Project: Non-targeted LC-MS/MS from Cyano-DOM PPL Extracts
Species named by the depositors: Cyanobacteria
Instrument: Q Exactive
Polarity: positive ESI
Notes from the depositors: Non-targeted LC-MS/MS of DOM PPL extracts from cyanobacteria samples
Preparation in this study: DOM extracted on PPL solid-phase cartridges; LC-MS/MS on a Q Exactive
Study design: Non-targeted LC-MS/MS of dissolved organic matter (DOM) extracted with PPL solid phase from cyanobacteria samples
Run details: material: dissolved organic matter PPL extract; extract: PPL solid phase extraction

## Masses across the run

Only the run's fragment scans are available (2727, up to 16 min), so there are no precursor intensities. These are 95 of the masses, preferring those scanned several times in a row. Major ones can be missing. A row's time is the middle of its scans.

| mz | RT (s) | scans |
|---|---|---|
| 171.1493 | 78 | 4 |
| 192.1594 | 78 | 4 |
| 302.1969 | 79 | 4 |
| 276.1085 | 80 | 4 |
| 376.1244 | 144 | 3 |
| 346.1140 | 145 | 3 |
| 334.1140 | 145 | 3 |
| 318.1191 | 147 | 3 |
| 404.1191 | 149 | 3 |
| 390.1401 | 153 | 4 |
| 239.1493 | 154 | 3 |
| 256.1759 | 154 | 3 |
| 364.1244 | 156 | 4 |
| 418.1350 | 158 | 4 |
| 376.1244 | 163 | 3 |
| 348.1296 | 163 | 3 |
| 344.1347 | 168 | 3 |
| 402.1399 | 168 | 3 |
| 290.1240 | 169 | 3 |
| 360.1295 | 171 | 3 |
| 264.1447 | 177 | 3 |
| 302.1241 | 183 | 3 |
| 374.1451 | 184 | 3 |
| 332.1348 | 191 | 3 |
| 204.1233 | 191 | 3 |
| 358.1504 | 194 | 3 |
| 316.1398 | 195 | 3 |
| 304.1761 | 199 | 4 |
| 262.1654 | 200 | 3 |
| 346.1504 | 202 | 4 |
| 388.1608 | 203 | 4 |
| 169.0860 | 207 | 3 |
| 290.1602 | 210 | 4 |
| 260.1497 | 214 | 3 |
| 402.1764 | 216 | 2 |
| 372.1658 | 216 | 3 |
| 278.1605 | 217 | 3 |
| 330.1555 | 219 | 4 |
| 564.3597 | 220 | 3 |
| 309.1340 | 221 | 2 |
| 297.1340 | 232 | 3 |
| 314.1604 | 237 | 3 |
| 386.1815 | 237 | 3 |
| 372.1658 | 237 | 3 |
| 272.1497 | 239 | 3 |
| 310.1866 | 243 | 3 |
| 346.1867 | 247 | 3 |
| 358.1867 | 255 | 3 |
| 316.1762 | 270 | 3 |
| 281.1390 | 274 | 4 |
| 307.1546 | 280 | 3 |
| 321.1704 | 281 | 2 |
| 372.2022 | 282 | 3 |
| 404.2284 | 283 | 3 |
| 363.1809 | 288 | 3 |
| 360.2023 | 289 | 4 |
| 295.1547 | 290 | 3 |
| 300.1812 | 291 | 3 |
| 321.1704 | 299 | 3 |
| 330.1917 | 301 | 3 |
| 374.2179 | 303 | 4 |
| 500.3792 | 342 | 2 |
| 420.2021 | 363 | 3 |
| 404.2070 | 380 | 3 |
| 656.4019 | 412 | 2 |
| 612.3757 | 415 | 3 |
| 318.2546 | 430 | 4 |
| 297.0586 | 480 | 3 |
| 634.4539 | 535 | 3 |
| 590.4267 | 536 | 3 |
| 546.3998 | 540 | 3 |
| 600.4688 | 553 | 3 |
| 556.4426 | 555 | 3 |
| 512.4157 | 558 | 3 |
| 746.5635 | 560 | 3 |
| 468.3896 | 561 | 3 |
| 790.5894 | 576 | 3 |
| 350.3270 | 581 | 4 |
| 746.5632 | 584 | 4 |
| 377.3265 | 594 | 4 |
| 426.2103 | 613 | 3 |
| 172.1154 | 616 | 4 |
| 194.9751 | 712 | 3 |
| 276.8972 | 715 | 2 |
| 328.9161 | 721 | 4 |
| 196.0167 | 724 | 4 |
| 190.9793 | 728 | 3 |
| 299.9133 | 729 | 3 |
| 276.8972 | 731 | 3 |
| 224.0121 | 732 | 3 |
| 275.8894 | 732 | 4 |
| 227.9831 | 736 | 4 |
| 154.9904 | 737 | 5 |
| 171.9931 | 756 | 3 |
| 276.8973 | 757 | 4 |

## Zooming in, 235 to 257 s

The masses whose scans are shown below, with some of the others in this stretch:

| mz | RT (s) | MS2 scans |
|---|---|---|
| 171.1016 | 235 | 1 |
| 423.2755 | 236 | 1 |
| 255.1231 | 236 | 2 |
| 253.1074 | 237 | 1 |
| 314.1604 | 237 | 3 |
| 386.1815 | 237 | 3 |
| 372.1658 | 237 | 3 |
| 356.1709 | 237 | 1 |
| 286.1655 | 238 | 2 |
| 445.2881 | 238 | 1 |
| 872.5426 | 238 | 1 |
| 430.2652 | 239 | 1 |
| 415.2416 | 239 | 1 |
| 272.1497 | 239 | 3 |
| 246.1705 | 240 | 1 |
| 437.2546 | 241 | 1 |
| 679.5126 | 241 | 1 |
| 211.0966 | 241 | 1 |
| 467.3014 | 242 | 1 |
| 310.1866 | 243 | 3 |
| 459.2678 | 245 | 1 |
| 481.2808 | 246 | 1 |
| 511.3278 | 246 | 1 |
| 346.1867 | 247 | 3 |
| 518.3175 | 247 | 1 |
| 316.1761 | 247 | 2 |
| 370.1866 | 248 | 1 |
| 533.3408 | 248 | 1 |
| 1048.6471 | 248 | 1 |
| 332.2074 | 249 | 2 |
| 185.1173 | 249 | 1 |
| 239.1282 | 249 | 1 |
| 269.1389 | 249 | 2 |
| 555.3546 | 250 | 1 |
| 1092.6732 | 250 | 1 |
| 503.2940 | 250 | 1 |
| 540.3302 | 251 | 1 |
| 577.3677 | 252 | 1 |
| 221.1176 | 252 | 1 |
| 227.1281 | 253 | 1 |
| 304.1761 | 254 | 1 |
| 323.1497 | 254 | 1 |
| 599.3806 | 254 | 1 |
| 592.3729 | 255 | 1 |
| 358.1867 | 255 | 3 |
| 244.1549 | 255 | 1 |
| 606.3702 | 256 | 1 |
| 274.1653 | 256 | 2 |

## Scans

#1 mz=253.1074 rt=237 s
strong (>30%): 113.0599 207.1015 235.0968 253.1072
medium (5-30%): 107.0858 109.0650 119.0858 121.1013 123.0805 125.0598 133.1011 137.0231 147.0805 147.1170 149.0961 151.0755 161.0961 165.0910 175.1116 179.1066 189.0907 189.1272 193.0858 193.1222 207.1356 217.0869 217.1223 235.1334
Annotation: Assigned ions: 235.0968 C13H15O4+, 207.1015 C12H15O3+, 113.0599 C6H9O2+. Composition C13H17O5+; not identified further.

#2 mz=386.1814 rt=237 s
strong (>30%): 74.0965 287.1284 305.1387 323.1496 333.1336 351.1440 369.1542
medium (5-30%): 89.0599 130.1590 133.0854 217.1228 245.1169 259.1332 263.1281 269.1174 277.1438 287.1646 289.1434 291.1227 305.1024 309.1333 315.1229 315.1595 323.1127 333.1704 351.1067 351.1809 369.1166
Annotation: Assigned product ions: 351.1440 C18H23O7+, 333.1336 C18H21O6+, 305.1387 C17H21O5+. Composition C18H28NO8+; not identified further.

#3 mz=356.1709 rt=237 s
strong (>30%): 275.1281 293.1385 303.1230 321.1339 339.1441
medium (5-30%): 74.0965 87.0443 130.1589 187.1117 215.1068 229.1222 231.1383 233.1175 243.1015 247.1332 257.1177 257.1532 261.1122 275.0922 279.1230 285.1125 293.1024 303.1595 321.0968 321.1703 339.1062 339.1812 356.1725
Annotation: Fragment formulas: 339.1441 C17H23O7+, 321.1339 C17H21O6+, 275.1281 C16H19O4+. Composition C17H26NO7+; not identified further.

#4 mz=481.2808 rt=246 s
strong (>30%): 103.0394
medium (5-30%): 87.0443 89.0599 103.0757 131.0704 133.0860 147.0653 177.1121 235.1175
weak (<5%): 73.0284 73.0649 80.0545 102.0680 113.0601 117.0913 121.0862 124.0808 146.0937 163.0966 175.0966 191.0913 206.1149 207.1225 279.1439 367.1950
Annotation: By mass alone: 103.0394 C4H7O3+, 89.0599 C4H9O2+, 87.0443 C4H7O2+. Candidate ion formulas, none certain: C26H41O8+ 0.43. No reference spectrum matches.

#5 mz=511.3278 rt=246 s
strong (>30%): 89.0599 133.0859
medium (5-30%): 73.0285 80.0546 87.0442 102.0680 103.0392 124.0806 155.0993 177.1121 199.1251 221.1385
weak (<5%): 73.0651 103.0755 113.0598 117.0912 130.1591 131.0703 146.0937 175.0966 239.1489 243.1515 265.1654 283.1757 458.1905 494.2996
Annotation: By mass alone: 103.0392 C4H7O3+, 89.0599 C4H9O2+, 87.0442 C4H7O2+, 73.0285 C3H5O2+. No formula scored well. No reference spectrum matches.

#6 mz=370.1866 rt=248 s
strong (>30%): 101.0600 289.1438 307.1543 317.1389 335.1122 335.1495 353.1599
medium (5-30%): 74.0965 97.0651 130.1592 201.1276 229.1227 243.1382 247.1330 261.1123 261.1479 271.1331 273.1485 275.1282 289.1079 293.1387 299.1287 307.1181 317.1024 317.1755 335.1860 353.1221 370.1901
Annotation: Fragment formulas: 335.1495 C18H23O6+, 317.1389 C18H21O5+. Composition C18H28NO7+; not identified further.

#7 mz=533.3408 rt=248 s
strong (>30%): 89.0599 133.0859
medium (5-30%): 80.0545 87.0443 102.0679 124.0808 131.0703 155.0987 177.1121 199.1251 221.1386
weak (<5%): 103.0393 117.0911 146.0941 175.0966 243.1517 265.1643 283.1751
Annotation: By mass alone: 89.0599 C4H9O2+, 87.0443 C4H7O2+. No formula scored well. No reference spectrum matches.

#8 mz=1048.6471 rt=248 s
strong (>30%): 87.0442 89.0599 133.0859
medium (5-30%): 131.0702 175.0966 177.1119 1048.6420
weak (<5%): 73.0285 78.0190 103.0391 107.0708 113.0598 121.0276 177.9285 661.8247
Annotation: Assigned product ions: 133.0859 C6H13O3+, 89.0599 C4H9O2+, 87.0442 C4H7O2+. Tentatively OCCOCCOCCOCCOCCOCCOCCOCCOCCOCCOCCOCCOCCOCCOCCOCCOCCOCCOCCOCCOCCOCCOCCO (C46H94O24, [M+NH4]+).
Chance of each structure for C46H94O24 [M+NH4]+:
OCCOCCOCCOCCOCCOCCOCCOCCOCCOCCOCCOCCOCCOCCOCCOCCOCCOCCOCCOCCOCCOCCOCCO, p=0.67
other, p=0.33

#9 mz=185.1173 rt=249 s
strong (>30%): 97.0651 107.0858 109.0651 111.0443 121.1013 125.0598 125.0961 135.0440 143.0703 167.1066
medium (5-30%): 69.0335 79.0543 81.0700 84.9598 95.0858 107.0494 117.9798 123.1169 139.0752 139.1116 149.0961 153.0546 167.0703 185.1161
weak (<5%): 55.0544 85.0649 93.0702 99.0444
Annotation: Losses from the precursor: H2O to 167.1066, C3H6 to 143.0703, C2H4O2 to 125.0961, CH2O2 + H2O to 121.1013. Composition C10H17O3+; not identified further. A better scan would help confirm this.

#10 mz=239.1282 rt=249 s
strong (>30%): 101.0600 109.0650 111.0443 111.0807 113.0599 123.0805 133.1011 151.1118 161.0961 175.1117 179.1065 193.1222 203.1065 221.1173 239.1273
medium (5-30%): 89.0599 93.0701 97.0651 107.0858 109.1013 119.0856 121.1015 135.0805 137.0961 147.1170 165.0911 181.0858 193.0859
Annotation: Losses from the precursor: H2O to 221.1173, CH2O2 to 193.1222, C2H4O2 to 179.1065, CH2O2 + H2O to 175.1117. Fragments: 221.1173 C13H17O3+, 111.0443 C6H7O2+. C13H19O4+; most likely C13H18O4 as [M+H]+. No structure assigned.

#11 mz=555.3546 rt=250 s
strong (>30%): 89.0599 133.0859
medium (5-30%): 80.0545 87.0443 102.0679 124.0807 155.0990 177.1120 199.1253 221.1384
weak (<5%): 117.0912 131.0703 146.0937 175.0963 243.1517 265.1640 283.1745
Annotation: By mass alone: 89.0599 C4H9O2+, 87.0443 C4H7O2+. No formula scored well. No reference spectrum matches.

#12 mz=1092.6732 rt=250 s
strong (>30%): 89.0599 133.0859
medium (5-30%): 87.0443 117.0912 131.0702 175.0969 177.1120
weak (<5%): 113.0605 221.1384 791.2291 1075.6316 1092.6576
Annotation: Assigned product ions: 133.0859 C6H13O3+, 89.0599 C4H9O2+, 87.0443 C4H7O2+. [M+NH4]+ of C48H98O25, probably OCCOCCOCCOCCOCCOCCOCCOCCOCCOCCOCCOCCOCCOCCOCCOCCOCCOCCOCCOCCOCCOCCOCCOCCO.
Chance of each structure for C48H98O25 [M+NH4]+:
OCCOCCOCCOCCOCCOCCOCCOCCOCCOCCOCCOCCOCCOCCOCCOCCOCCOCCOCCOCCOCCOCCOCCOCCO, p=0.71
other, p=0.29

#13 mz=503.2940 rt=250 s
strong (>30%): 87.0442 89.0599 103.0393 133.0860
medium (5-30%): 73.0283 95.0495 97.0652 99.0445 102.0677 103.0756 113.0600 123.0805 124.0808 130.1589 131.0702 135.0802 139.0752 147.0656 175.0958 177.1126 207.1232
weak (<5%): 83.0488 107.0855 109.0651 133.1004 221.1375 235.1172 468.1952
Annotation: By mass alone: 130.1589 C8H20N+, 103.0393 C4H7O3+, 89.0599 C4H9O2+, 87.0442 C4H7O2+, 73.0283 C3H5O2+. No formula scored well. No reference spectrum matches.

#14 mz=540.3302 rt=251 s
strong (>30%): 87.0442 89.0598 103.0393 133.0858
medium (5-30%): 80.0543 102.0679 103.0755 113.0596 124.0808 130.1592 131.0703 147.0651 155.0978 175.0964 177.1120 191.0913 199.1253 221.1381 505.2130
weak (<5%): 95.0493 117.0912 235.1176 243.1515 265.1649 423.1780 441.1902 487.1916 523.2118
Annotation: By mass alone: 130.1592 C8H20N+, 103.0393 C4H7O3+, 89.0598 C4H9O2+, 87.0442 C4H7O2+. Candidate ion formulas, none certain: C25H51NO9P+ 0.26. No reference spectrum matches.

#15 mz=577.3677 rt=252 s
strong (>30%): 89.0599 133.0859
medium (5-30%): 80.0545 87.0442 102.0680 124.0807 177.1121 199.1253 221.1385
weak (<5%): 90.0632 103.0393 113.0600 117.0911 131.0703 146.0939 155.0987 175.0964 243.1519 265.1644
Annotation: By mass alone: 89.0599 C4H9O2+, 87.0442 C4H7O2+. No formula scored well. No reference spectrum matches.

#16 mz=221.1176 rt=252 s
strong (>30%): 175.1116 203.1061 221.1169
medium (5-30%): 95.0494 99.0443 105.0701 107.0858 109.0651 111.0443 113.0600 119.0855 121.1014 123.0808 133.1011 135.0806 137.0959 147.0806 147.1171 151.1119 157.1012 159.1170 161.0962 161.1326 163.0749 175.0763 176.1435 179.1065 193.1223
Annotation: Appears at about the same time as scan 10, and together they fit one molecule, C13H18O4, as [M+H]+ there and [M+H-H2O]+ here. The ion is then C13H17O3+.

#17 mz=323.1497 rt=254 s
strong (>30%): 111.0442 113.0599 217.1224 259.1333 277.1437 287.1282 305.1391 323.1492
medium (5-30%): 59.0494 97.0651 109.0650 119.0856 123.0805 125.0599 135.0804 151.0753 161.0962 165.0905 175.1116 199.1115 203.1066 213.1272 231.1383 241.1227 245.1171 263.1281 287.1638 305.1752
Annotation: Losses from the precursor: H2O to 305.1391, 2 H2O to 287.1282, CH2O2 to 277.1437, CH2O2 + H2O to 259.1333. Fragments: 305.1391 C17H21O5+, 287.1282 C17H19O4+, 277.1437 C16H21O4+, 259.1333 C16H19O3+, 113.0599 C6H9O2+, 111.0442 C6H7O2+. C17H23O6+; most likely C17H22O6 as [M+H]+. No structure assigned.
Chance of each structure for C17H22O6 [M+H]+:
CC1CC2OC(=O)C3(C)C2C(OC3(C)O)C2(C)C(=O)C3OC3C12, p=0.08
CC(C)(C)C12CC3OC(=O)C4(CCCC34C13COC(=O)C3O)O2, p=0.04
CC(C=CC1(O)C(C)=C(CC(=O)O)C(=O)CC1(C)C)=CC(=O)O, p=0.04
CC1CCC23C4C(=O)OC2(OC2OC(=O)C4C2(C)C3(C)C)C1O, p=0.04
other, p=0.80

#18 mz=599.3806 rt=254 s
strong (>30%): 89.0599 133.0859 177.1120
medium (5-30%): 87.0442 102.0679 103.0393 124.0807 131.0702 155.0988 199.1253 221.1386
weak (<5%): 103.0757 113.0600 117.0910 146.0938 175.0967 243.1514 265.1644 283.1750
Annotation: By mass alone: 103.0393 C4H7O3+, 89.0599 C4H9O2+, 87.0442 C4H7O2+. No formula scored well. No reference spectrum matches.

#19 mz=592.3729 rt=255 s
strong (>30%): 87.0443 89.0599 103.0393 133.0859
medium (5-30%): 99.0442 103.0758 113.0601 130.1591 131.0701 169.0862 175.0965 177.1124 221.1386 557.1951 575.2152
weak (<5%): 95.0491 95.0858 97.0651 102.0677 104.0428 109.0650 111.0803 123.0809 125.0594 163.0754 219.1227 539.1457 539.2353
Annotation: By mass alone: 130.1591 C8H20N+, 103.0393 C4H7O3+, 89.0599 C4H9O2+, 87.0443 C4H7O2+. No formula scored well. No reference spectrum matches.

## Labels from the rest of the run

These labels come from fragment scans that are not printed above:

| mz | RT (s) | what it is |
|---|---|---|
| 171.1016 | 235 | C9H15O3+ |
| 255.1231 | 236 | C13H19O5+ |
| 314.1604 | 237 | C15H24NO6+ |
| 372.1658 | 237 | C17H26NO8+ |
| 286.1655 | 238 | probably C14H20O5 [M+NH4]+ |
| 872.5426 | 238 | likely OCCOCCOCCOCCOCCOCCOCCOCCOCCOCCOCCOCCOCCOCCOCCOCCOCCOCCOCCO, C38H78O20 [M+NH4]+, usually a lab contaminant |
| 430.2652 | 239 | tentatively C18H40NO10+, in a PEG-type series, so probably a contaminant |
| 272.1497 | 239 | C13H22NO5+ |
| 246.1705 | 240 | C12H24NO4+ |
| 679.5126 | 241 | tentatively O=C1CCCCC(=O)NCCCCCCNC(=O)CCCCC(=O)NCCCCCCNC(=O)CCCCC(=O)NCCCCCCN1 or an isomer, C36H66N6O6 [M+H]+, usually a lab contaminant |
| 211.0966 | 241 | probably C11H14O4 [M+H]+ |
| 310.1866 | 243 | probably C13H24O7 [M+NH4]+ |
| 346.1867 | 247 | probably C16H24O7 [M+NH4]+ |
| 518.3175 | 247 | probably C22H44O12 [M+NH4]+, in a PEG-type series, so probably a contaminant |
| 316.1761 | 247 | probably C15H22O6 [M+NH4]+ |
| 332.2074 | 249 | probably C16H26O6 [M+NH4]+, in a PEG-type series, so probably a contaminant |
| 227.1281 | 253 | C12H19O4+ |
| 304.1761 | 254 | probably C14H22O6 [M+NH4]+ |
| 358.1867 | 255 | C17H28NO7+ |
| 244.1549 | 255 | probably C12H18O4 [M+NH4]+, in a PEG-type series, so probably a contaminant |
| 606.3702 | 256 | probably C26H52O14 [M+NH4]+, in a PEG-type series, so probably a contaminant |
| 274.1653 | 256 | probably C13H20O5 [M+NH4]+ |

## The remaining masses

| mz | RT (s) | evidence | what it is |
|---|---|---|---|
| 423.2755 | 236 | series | likely a PEG-type polymer or detergent, in a series with steps of C2H4O |
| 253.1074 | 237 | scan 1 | C13H17O5+ |
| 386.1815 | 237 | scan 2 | C18H28NO8+ |
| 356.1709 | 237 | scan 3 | C17H26NO7+ |
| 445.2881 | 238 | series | likely a PEG-type polymer or detergent, in a series with steps of C2H4O |
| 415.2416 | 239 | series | likely a PEG-type polymer or detergent, in a series with steps of C2H4O |
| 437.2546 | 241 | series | likely a PEG-type polymer or detergent, in a series with steps of C2H4O |
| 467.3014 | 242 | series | likely a PEG-type polymer or detergent, in a series with steps of C2H4O |
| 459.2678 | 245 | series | likely a PEG-type polymer or detergent, in a series with steps of C2H4O |
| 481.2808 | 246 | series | likely a PEG-type polymer or detergent, in a series with steps of C2H4O |
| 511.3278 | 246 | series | likely a PEG-type polymer or detergent, in a series with steps of C2H4O |
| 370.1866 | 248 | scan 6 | C18H28NO7+ |
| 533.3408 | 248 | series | likely a PEG-type polymer or detergent, in a series with steps of C2H4O |
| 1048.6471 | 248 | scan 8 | tentatively OCCOCCOCCOCCOCCOCCOCCOCCOCCOCCOCCOCCOCCOCCOCCOCCOCCOCCOCCOCCOCCOCCOCCO, C46H94O24 [M+NH4]+, usually a lab contaminant |
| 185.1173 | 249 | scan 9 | probably C10H17O3+ |
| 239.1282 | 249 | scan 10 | probably C13H18O4 [M+H]+ |
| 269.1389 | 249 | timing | probably [M+H-H2O]+ of the molecule that gives 304.1761 (C14H22O6) |
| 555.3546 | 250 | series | likely a PEG-type polymer or detergent, in a series with steps of C2H4O |
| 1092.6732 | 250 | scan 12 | likely OCCOCCOCCOCCOCCOCCOCCOCCOCCOCCOCCOCCOCCOCCOCCOCCOCCOCCOCCOCCOCCOCCOCCOCCO, C48H98O25 [M+NH4]+, usually a lab contaminant |
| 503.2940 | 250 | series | likely a PEG-type polymer or detergent, in a series with steps of C2H4O |
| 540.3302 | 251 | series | likely a PEG-type polymer or detergent, in a series with steps of C2H4O |
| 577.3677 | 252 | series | likely a PEG-type polymer or detergent, in a series with steps of C2H4O |
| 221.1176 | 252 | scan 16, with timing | probably [M+H-H2O]+ of the molecule that gives 239.1282 (C13H18O4) |
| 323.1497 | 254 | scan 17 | probably C17H22O6 [M+H]+ |
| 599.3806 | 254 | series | likely a PEG-type polymer or detergent, in a series with steps of C2H4O |
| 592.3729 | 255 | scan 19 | unassigned |

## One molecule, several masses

- At 249 s, 2 masses probably come from one molecule, C13H18O4: 239.1282 [M+H]+ and 221.1176 [M+H-H2O]+.
- At 254 s, 2 masses probably come from one molecule, C14H22O6: 304.1761 [M+NH4]+ and 269.1389 [M+H-H2O]+.